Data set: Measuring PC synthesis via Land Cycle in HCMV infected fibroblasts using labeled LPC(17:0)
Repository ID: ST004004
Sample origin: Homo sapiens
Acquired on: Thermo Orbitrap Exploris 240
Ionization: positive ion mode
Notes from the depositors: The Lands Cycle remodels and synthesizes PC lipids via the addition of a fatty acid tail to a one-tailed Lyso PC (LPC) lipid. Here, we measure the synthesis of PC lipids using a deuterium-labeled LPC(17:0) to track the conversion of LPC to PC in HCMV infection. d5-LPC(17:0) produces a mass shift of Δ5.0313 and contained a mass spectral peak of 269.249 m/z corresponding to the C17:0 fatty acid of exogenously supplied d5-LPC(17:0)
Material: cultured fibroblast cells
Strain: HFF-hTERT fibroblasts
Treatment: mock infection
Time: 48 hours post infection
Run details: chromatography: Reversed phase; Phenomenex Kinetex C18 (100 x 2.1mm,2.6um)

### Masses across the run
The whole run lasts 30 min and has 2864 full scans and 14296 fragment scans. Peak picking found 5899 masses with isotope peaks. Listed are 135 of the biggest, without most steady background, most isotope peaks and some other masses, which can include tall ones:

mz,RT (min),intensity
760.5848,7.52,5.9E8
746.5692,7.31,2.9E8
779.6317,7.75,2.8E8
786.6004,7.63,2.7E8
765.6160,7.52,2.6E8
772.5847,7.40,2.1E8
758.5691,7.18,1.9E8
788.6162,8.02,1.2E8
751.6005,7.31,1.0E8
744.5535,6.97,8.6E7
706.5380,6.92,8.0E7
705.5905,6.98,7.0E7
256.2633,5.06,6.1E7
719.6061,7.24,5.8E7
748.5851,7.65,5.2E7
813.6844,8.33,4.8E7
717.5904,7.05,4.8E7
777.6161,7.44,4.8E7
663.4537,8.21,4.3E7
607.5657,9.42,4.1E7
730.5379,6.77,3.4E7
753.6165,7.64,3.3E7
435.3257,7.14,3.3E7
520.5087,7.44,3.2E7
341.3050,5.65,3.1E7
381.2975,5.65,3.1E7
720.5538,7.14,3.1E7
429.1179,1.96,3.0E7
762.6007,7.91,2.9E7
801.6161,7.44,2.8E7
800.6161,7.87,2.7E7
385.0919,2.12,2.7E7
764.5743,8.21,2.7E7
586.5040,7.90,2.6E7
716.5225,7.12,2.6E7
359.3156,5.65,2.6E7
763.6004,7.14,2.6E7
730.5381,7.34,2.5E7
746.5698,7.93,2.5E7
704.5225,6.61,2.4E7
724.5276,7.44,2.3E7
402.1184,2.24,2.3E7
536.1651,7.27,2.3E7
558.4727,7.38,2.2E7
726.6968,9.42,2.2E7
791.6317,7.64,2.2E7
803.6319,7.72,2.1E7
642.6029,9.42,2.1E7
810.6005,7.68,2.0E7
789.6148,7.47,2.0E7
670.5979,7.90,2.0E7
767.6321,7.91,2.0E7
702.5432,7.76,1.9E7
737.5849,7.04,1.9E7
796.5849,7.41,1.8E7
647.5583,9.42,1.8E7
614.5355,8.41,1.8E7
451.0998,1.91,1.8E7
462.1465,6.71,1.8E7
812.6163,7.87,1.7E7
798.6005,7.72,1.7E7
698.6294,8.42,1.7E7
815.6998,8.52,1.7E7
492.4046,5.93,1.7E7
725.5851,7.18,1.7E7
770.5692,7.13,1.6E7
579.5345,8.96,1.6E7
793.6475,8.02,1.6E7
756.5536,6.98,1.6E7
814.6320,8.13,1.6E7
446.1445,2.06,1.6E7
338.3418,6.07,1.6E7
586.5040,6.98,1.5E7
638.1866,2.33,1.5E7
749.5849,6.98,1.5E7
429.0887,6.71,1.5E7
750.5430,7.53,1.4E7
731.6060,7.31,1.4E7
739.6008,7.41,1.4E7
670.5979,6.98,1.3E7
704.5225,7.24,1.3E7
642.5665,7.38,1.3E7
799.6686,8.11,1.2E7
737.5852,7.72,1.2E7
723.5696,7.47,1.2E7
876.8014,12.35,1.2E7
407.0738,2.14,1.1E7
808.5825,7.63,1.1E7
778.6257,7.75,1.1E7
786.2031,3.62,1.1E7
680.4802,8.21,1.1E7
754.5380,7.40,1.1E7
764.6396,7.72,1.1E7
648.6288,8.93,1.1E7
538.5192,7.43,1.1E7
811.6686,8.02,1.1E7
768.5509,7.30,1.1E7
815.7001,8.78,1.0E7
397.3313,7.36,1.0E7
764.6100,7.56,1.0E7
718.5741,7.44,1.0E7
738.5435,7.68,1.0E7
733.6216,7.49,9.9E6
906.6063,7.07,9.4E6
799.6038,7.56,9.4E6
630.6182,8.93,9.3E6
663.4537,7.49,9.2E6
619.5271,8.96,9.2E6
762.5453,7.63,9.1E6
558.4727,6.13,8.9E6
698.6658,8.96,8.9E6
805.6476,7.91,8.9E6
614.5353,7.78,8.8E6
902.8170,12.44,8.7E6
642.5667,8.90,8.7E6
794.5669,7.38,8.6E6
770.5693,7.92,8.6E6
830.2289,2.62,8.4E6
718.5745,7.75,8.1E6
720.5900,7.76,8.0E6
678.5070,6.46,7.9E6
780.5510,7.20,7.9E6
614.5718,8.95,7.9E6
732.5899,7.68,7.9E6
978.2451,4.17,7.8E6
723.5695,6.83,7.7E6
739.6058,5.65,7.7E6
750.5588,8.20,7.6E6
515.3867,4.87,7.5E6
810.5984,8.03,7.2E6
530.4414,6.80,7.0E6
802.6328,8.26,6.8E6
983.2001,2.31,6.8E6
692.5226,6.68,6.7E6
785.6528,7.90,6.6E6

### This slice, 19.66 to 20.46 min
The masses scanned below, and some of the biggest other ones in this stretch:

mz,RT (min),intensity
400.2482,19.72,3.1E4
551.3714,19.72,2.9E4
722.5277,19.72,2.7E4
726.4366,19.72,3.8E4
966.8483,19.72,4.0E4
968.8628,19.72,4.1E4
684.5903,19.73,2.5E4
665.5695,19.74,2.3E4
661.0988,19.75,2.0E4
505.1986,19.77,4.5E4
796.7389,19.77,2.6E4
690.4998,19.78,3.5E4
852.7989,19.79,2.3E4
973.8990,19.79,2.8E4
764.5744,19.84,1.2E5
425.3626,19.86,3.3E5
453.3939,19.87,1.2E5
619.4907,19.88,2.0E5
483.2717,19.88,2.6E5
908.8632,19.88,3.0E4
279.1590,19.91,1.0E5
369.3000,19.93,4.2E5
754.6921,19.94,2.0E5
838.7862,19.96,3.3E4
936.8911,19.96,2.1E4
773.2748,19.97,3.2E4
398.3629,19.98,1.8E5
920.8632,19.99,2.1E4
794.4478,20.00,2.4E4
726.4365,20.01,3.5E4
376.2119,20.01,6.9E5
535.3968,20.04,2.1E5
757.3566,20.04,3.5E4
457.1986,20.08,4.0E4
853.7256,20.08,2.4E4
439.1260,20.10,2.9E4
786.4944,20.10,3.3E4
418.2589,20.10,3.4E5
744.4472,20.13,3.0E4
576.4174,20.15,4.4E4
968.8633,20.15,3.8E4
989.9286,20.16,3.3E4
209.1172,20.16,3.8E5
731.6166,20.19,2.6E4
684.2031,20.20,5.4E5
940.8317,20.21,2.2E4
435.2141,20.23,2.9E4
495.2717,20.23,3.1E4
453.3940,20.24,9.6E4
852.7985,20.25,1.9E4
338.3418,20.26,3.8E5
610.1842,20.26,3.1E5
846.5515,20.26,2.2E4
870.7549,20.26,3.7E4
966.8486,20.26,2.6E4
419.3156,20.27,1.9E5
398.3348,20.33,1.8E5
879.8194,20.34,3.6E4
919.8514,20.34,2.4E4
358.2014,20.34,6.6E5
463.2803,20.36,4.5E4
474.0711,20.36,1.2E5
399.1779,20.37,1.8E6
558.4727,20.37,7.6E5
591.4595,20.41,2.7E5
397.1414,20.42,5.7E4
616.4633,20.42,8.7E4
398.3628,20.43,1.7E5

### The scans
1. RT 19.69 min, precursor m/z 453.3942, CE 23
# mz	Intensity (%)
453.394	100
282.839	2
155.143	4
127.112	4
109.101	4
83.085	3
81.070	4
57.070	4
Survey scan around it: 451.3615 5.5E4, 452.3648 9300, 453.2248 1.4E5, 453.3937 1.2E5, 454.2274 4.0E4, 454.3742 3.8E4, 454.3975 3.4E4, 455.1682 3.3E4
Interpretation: Ion formula C28H53O4+; adduct and structure open. (p = 0.99).
Fragment ions:
  57.070 = C4H9+
  81.070 = C6H9+
  83.085 = C6H11+
  109.101 = C8H13+
  127.112 = C8H15O+
  155.143 = C10H19O+
  453.394 = precursor

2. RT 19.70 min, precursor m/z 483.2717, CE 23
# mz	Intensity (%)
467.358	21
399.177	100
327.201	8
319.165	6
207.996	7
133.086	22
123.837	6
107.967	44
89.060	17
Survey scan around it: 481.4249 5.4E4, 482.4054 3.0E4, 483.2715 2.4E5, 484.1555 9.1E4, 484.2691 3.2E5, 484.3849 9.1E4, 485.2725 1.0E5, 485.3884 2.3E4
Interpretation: No confident formula. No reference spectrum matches.

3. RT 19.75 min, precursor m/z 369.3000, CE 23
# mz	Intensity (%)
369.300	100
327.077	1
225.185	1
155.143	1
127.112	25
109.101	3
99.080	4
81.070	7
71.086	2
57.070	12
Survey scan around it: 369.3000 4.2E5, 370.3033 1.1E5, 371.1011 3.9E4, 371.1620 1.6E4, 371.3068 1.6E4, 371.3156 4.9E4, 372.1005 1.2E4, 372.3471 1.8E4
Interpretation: Ion formula C22H41O4+; adduct and structure open. (p = 1.00). Class: Fatty Acyls. May be an in-source fragment.
Fragment ions:
  57.070 = C4H9+
  71.086 = C5H11+
  81.070 = C6H9+
  99.080 = C6H11O+
  109.101 = C8H13+
  127.112 = C8H15O+
  155.143 = C10H19O+
  225.185 = C14H25O2+
  369.300 = precursor

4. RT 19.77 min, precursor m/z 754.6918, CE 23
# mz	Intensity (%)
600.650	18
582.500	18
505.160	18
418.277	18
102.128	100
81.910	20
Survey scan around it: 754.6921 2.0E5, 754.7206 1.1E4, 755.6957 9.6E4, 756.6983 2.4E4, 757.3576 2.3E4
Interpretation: Ion formula probably C46H92NO6+. (p = 0.81)

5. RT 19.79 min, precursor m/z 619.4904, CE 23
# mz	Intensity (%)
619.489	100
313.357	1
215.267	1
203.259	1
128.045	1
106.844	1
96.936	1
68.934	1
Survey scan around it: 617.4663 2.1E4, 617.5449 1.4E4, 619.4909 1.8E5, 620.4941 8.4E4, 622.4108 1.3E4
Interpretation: Ion formula C36H68NaO6+; adduct and structure open. Another ion of the same compound would help confirm this.

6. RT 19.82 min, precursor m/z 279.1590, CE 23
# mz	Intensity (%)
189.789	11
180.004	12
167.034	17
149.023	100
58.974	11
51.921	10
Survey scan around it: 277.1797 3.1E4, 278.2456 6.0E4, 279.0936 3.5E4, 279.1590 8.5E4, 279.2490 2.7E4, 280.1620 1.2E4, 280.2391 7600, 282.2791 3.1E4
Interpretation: Likely formula C16H22O4 ([M+H]+, ion C16H23O4+). (p = 0.96).
Fragment ions:
  149.023 = C8H5O3+
  167.034 = C8H7O4+
Candidates for C16H22O4 [M+H]+, with the chance of each:
  Octyl hydrogen phthalate, CCCCCCCCOC(=O)c1ccccc1C(=O)O, p=0.19
  Diisobutyl phthalate, CC(C)COC(=O)c1ccccc1C(=O)OCC(C)C, p=0.05
  Dibutyl phthalate, CCCCOC(=O)c1ccccc1C(=O)OCCCC, p=0.05
  something else, p=0.71

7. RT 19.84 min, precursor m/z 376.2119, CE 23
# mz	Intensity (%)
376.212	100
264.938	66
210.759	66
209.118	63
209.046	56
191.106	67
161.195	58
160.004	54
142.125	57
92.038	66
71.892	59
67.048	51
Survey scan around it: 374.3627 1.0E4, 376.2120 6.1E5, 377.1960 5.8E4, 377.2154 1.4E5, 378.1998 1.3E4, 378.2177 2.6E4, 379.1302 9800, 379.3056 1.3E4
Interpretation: Ion formula probably C21H30NO5+. Much of the strong signal is not assigned to this ion.

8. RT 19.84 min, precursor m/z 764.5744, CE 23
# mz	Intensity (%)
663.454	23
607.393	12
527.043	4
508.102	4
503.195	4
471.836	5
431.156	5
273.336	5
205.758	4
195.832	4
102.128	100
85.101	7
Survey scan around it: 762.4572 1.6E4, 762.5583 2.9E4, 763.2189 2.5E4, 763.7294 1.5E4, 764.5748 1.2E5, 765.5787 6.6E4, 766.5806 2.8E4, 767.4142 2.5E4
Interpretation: No confident formula. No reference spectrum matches.

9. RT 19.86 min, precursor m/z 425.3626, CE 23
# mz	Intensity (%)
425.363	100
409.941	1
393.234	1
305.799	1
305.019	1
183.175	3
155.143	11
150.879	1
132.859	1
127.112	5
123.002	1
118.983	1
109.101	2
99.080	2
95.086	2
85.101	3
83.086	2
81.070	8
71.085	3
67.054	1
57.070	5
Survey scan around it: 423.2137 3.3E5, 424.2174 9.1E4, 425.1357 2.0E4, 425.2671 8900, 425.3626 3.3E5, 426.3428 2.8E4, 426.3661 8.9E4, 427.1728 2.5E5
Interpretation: Ion formula C26H49O4+; adduct and structure open. May be an in-source fragment. (p = 1.00).
Fragment ions:
  57.070 = C4H9+
  67.054 = C5H7+
  71.085 = C5H11+
  81.070 = C6H9+
  83.086 = C6H11+
  85.101 = C6H13+
  95.086 = C7H11+
  99.080 = C6H11O+
  109.101 = C8H13+
  127.112 = C8H15O+
  155.143 = C10H19O+
  183.175 = C12H23O+
  425.363 = precursor

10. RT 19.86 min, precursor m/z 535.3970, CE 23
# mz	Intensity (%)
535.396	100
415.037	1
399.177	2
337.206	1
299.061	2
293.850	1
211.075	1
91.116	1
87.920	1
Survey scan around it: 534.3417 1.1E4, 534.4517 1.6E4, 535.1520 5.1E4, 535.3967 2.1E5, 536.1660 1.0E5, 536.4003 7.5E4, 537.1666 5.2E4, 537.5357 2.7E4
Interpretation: Reads as siloxane background ion. This scan alone may not settle the call. (p = 0.93)

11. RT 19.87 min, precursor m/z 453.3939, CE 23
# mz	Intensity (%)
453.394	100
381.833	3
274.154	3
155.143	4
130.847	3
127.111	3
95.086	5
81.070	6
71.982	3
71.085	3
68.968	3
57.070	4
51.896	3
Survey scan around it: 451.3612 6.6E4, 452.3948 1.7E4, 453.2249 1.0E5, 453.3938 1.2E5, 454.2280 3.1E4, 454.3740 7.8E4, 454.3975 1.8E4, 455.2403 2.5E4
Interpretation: Ion formula probably C28H53O4+. (p = 0.67).
Fragment ions:
  57.070 = C4H9+
  71.085 = C5H11+
  81.070 = C6H9+
  95.086 = C7H11+
  127.111 = C8H15O+
  155.143 = C10H19O+
  453.394 = precursor

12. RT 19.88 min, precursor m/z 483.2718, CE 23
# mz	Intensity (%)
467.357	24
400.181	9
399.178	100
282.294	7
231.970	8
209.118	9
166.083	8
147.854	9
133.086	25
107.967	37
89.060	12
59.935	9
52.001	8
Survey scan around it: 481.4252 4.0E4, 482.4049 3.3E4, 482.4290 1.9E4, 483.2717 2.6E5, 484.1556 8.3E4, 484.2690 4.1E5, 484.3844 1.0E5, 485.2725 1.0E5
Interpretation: No confident formula. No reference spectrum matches.

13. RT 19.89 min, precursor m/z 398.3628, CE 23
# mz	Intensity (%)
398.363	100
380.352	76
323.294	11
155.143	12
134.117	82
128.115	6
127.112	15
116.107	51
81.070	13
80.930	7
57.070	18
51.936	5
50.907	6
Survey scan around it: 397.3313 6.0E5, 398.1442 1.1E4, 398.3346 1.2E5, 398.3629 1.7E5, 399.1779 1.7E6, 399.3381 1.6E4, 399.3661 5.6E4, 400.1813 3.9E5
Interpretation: Tentatively the lipid FA 18:1 amide of diisopropanolamine (C24H47NO3, [M+H]+). (p = 0.61).
Fragment ions:
  57.070 = C4H9+
  81.070 = C6H9+
  116.107 = C6H14NO+
  127.112 = C8H15O+
  134.117 = C6H16NO2+
  155.143 = C10H19O+
  323.294 = C21H39O2+
  380.352 = C24H46NO2+
  398.363 = precursor

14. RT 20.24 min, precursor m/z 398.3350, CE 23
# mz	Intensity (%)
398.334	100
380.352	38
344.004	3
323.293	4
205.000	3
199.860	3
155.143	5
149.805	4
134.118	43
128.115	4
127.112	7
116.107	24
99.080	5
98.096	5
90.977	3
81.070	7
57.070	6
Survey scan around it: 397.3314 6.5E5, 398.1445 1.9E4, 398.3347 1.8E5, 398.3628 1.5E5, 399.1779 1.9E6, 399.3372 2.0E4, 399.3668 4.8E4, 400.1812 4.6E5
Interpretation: Ion formula C24H45O4+; adduct and structure open. What was isolated is the M+1 isotope of that ion.

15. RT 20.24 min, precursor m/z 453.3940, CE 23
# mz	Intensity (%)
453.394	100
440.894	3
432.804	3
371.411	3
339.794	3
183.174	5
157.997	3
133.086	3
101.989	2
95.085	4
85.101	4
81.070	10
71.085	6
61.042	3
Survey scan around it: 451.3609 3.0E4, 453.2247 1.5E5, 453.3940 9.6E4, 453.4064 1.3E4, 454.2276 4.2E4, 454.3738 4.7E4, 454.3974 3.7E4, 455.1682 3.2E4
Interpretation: Ion formula probably C28H53O4+. (p = 0.69) The spectrum may be mixed.
Fragment ions:
  71.085 = C5H11+
  81.070 = C6H9+
  85.101 = C6H13+
  95.085 = C7H11+
  183.174 = C12H23O+
  453.394 = precursor
Candidates for C28H52O4 [M+H]+, with the chance of each:
  CC(C)CCCCCCCCCOC(=O)C1CCCCC1C(=O)OCCCCCC(C)C, p=0.04
  CC(C)CCCCCCCCOC(=O)C1CCCCC1C(=O)OCCCCCCC(C)C, p=0.03
  CCCCCCCCCCCCCCCOC(=O)C1CCCCC1C(=O)OCC(C)CC, p=0.03
  something else, p=0.90

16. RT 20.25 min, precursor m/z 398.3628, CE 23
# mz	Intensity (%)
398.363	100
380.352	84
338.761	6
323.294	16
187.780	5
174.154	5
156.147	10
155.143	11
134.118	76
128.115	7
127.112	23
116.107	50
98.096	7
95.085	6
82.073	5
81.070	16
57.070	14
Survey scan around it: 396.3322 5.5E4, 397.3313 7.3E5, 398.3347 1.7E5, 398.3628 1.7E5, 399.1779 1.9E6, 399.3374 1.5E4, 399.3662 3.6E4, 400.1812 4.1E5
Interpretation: Tentatively the lipid FA 18:1 amide of diisopropanolamine (C24H47NO3, [M+H]+). (p = 0.60) The spectrum may be mixed.
Fragment ions:
  57.070 = C4H9+
  81.070 = C6H9+
  95.085 = C7H11+
  98.096 = C6H12N+
  116.107 = C6H14NO+
  127.112 = C8H15O+
  134.118 = C6H16NO2+
  155.143 = C10H19O+
  323.294 = C21H39O2+
  380.352 = C24H46NO2+
  398.363 = precursor

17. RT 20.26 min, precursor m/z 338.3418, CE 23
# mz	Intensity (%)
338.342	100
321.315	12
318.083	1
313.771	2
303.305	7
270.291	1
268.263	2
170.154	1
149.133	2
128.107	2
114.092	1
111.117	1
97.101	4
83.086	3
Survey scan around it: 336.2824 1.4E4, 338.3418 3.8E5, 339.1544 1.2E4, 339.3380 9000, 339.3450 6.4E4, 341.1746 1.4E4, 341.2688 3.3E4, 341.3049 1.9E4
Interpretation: Tentatively the lipid FA 22:1 amide (C22H43NO, [M+H]+). (p = 0.67).
Fragment ions:
  83.086 = C6H11+
  97.101 = C7H13+
  111.117 = C8H15+
  114.092 = C6H12NO+
  128.107 = C7H14NO+
  149.133 = C11H17+
  170.154 = C10H20NO+
  268.263 = C17H34NO+
  303.305 = C22H39+
  321.315 = C22H41O+
  338.342 = precursor

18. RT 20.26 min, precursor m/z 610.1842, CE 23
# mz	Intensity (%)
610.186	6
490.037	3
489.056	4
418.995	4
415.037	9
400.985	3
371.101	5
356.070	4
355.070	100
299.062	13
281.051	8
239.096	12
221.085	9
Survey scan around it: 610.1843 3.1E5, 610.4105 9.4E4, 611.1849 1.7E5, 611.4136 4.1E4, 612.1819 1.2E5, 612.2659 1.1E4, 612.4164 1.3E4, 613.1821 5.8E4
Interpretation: Reads as siloxane background ion. (p = 0.95)

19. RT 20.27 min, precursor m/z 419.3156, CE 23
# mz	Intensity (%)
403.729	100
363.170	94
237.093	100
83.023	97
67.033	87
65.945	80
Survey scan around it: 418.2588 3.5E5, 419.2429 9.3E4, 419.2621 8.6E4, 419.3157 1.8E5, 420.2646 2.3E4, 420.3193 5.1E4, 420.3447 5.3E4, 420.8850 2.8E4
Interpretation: Ion formula probably C26H43O4+. This scan alone may not settle the call. Much of the strong signal is not assigned to this ion. The spectrum may be mixed.

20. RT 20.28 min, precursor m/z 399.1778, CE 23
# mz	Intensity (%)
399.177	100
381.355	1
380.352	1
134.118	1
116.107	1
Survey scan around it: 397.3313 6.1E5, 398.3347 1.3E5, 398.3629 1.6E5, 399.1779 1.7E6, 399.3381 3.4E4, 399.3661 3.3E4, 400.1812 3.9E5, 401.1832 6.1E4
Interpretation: Ion formula probably C21H28NaO6+. Another ion of the same compound would help confirm this.

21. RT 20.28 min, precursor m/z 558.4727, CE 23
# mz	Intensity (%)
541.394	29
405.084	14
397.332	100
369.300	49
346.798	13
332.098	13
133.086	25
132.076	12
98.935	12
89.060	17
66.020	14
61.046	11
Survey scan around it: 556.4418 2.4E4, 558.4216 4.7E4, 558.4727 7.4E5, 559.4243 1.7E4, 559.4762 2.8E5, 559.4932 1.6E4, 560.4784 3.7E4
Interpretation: Likely formula C32H60O6 ([M+NH4]+, ion C32H64NO6+). (p = 0.93). Class: Glycerolipids. This scan alone may not settle the call.
Fragment ions:
  369.300 = C22H41O4+
  397.332 = C24H45O4+
Candidates for C32H60O6 [M+NH4]+, with the chance of each:
  2,2-bis(octanoyloxymethyl)butyl decanoate, CCCCCCCCCC(=O)OCC(CC)(COC(=O)CCCCCCC)COC(=O)CCCCCCC, p=0.08
  something else, p=0.92

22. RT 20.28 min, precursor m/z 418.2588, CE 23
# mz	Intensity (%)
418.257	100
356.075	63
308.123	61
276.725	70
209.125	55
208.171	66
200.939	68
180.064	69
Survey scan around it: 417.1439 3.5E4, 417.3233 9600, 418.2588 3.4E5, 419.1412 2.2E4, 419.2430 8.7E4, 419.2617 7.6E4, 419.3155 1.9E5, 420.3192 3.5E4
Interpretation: Ion formula probably C24H36NO5+. Another ion of the same compound would help confirm this.

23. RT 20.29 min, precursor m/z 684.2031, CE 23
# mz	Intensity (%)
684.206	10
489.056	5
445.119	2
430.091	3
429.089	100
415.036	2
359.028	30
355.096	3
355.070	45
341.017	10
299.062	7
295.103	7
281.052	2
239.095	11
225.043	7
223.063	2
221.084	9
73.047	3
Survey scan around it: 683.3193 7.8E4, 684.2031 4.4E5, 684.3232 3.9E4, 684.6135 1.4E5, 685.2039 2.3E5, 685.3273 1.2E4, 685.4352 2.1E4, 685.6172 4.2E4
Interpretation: Reads as siloxane background ion. (p = 0.95)

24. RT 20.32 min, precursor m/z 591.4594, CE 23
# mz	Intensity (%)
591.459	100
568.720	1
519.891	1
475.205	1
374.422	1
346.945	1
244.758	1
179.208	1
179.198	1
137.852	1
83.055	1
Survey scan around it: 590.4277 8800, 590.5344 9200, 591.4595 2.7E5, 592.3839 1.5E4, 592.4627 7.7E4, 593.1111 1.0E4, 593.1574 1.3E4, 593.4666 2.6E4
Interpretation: Ion formula probably C34H64NaO6+. This scan alone may not settle the call.

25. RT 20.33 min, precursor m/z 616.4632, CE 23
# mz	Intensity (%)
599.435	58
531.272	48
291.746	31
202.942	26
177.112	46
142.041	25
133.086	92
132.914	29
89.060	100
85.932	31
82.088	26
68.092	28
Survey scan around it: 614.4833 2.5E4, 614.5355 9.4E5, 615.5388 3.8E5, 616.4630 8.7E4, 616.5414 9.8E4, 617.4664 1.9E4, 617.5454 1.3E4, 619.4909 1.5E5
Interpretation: Ion formula probably C30H66NO11+. (p = 0.51) The spectrum may be mixed.
Fragment ions:
  89.060 = C4H9O2+
  133.086 = C6H13O3+
  142.041 = C10H6O+•
  177.112 = C8H17O4+
  599.435 = C30H63O11+
Candidates for C30H62O11 [M+NH4]+, with the chance of each:
  CCCCCCCCCCOCCOCCOCCOCCOCCOCCOCCOCCOCCOCCO, p=0.17
  something else, p=0.83

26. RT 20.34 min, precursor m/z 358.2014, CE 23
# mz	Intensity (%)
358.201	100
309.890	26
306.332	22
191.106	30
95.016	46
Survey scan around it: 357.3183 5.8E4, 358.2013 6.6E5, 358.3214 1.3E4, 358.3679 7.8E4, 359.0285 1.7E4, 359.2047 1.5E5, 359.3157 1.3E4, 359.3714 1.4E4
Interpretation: Ion formula probably C21H28NO4+.

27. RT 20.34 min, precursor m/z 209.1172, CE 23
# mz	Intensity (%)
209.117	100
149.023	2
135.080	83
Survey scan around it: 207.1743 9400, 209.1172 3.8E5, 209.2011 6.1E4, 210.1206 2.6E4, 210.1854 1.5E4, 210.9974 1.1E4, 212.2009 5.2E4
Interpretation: Likely formula C12H16O3 ([M+H]+, ion C12H17O3+). (p = 0.84).
Fragment ions:
  135.080 = C9H11O+
  209.117 = precursor

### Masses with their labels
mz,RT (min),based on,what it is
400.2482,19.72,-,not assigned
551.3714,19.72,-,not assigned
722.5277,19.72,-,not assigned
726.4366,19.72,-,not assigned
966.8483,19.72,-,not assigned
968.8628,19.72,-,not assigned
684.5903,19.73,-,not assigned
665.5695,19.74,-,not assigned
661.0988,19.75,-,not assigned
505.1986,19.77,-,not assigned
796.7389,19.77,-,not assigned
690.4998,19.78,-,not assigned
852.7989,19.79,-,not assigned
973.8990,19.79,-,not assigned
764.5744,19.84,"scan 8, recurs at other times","not assigned (perhaps background, or a peak's tail)"
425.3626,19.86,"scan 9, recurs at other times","C26H49O4+ (perhaps background, or a peak's tail)"
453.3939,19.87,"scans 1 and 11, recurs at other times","C28H53O4+ (perhaps background, or a peak's tail)"
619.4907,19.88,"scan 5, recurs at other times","probably C36H68NaO6+ (perhaps background, or a peak's tail)"
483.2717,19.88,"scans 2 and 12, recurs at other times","not assigned (perhaps background, or a peak's tail)"
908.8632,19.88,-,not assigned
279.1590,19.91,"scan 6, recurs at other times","probably C16H22O4 [M+H]+ (perhaps background, or a peak's tail)"
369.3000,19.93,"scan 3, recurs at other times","C22H41O4+ (perhaps background, or a peak's tail)"
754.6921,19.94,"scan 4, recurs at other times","tentatively C46H92NO6+ (perhaps background, or a peak's tail)"
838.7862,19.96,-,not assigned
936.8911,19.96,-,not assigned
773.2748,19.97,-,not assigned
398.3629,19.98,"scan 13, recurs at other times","tentatively FA 18:1 amide of diisopropanolamine, C24H47NO3 [M+H]+, usually a lab contaminant (perhaps background, or a peak's tail)"
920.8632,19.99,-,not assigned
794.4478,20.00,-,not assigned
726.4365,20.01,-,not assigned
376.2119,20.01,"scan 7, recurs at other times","tentatively C21H30NO5+ (the spectrum may be mixed) (perhaps background, or a peak's tail)"
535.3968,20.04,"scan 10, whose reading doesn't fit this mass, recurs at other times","not assigned (perhaps background, or a peak's tail)"
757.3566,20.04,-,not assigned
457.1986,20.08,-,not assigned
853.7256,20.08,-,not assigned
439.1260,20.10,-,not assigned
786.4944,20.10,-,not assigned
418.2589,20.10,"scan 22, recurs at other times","tentatively C24H36NO5+ (perhaps background, or a peak's tail)"
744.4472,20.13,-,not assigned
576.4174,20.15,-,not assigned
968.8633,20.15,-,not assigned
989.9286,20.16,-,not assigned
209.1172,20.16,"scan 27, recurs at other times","probably C12H16O3 [M+H]+ (perhaps background, or a peak's tail)"
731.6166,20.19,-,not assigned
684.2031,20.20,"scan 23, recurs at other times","probably a siloxane background ion (perhaps background, or a peak's tail)"
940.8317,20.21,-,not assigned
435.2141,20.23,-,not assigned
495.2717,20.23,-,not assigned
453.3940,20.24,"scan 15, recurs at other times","tentatively C28H53O4+ (the spectrum may be mixed) (perhaps background, or a peak's tail)"
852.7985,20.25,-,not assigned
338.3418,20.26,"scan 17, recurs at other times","tentatively FA 22:1 amide, C22H43NO [M+H]+, usually a lab contaminant (perhaps background, or a peak's tail)"
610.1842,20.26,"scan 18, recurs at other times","probably a siloxane background ion (perhaps background, or a peak's tail)"
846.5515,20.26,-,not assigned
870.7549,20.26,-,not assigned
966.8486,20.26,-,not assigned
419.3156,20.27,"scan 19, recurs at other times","tentatively C26H43O4+ (the spectrum may be mixed) (perhaps background, or a peak's tail)"
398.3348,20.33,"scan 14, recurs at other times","perhaps an isotope peak of C24H45O4+ (perhaps background, or a peak's tail)"
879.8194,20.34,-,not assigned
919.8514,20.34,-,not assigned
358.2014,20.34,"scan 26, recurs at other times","tentatively C21H28NO4+ (perhaps background, or a peak's tail)"
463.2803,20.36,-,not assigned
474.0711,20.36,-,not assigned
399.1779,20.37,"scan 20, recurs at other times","tentatively C21H28NaO6+ (perhaps background, or a peak's tail)"
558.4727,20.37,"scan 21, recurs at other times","probably C32H60O6 [M+NH4]+ (perhaps background, or a peak's tail)"
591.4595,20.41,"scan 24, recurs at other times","tentatively C34H64NaO6+ (perhaps background, or a peak's tail)"
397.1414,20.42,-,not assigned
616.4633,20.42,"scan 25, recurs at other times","tentatively C30H66NO11+ (the spectrum may be mixed) (perhaps background, or a peak's tail)"
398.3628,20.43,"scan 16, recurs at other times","tentatively FA 18:1 amide of diisopropanolamine, C24H47NO3 [M+H]+ (the spectrum may be mixed), usually a lab contaminant (perhaps background, or a peak's tail)"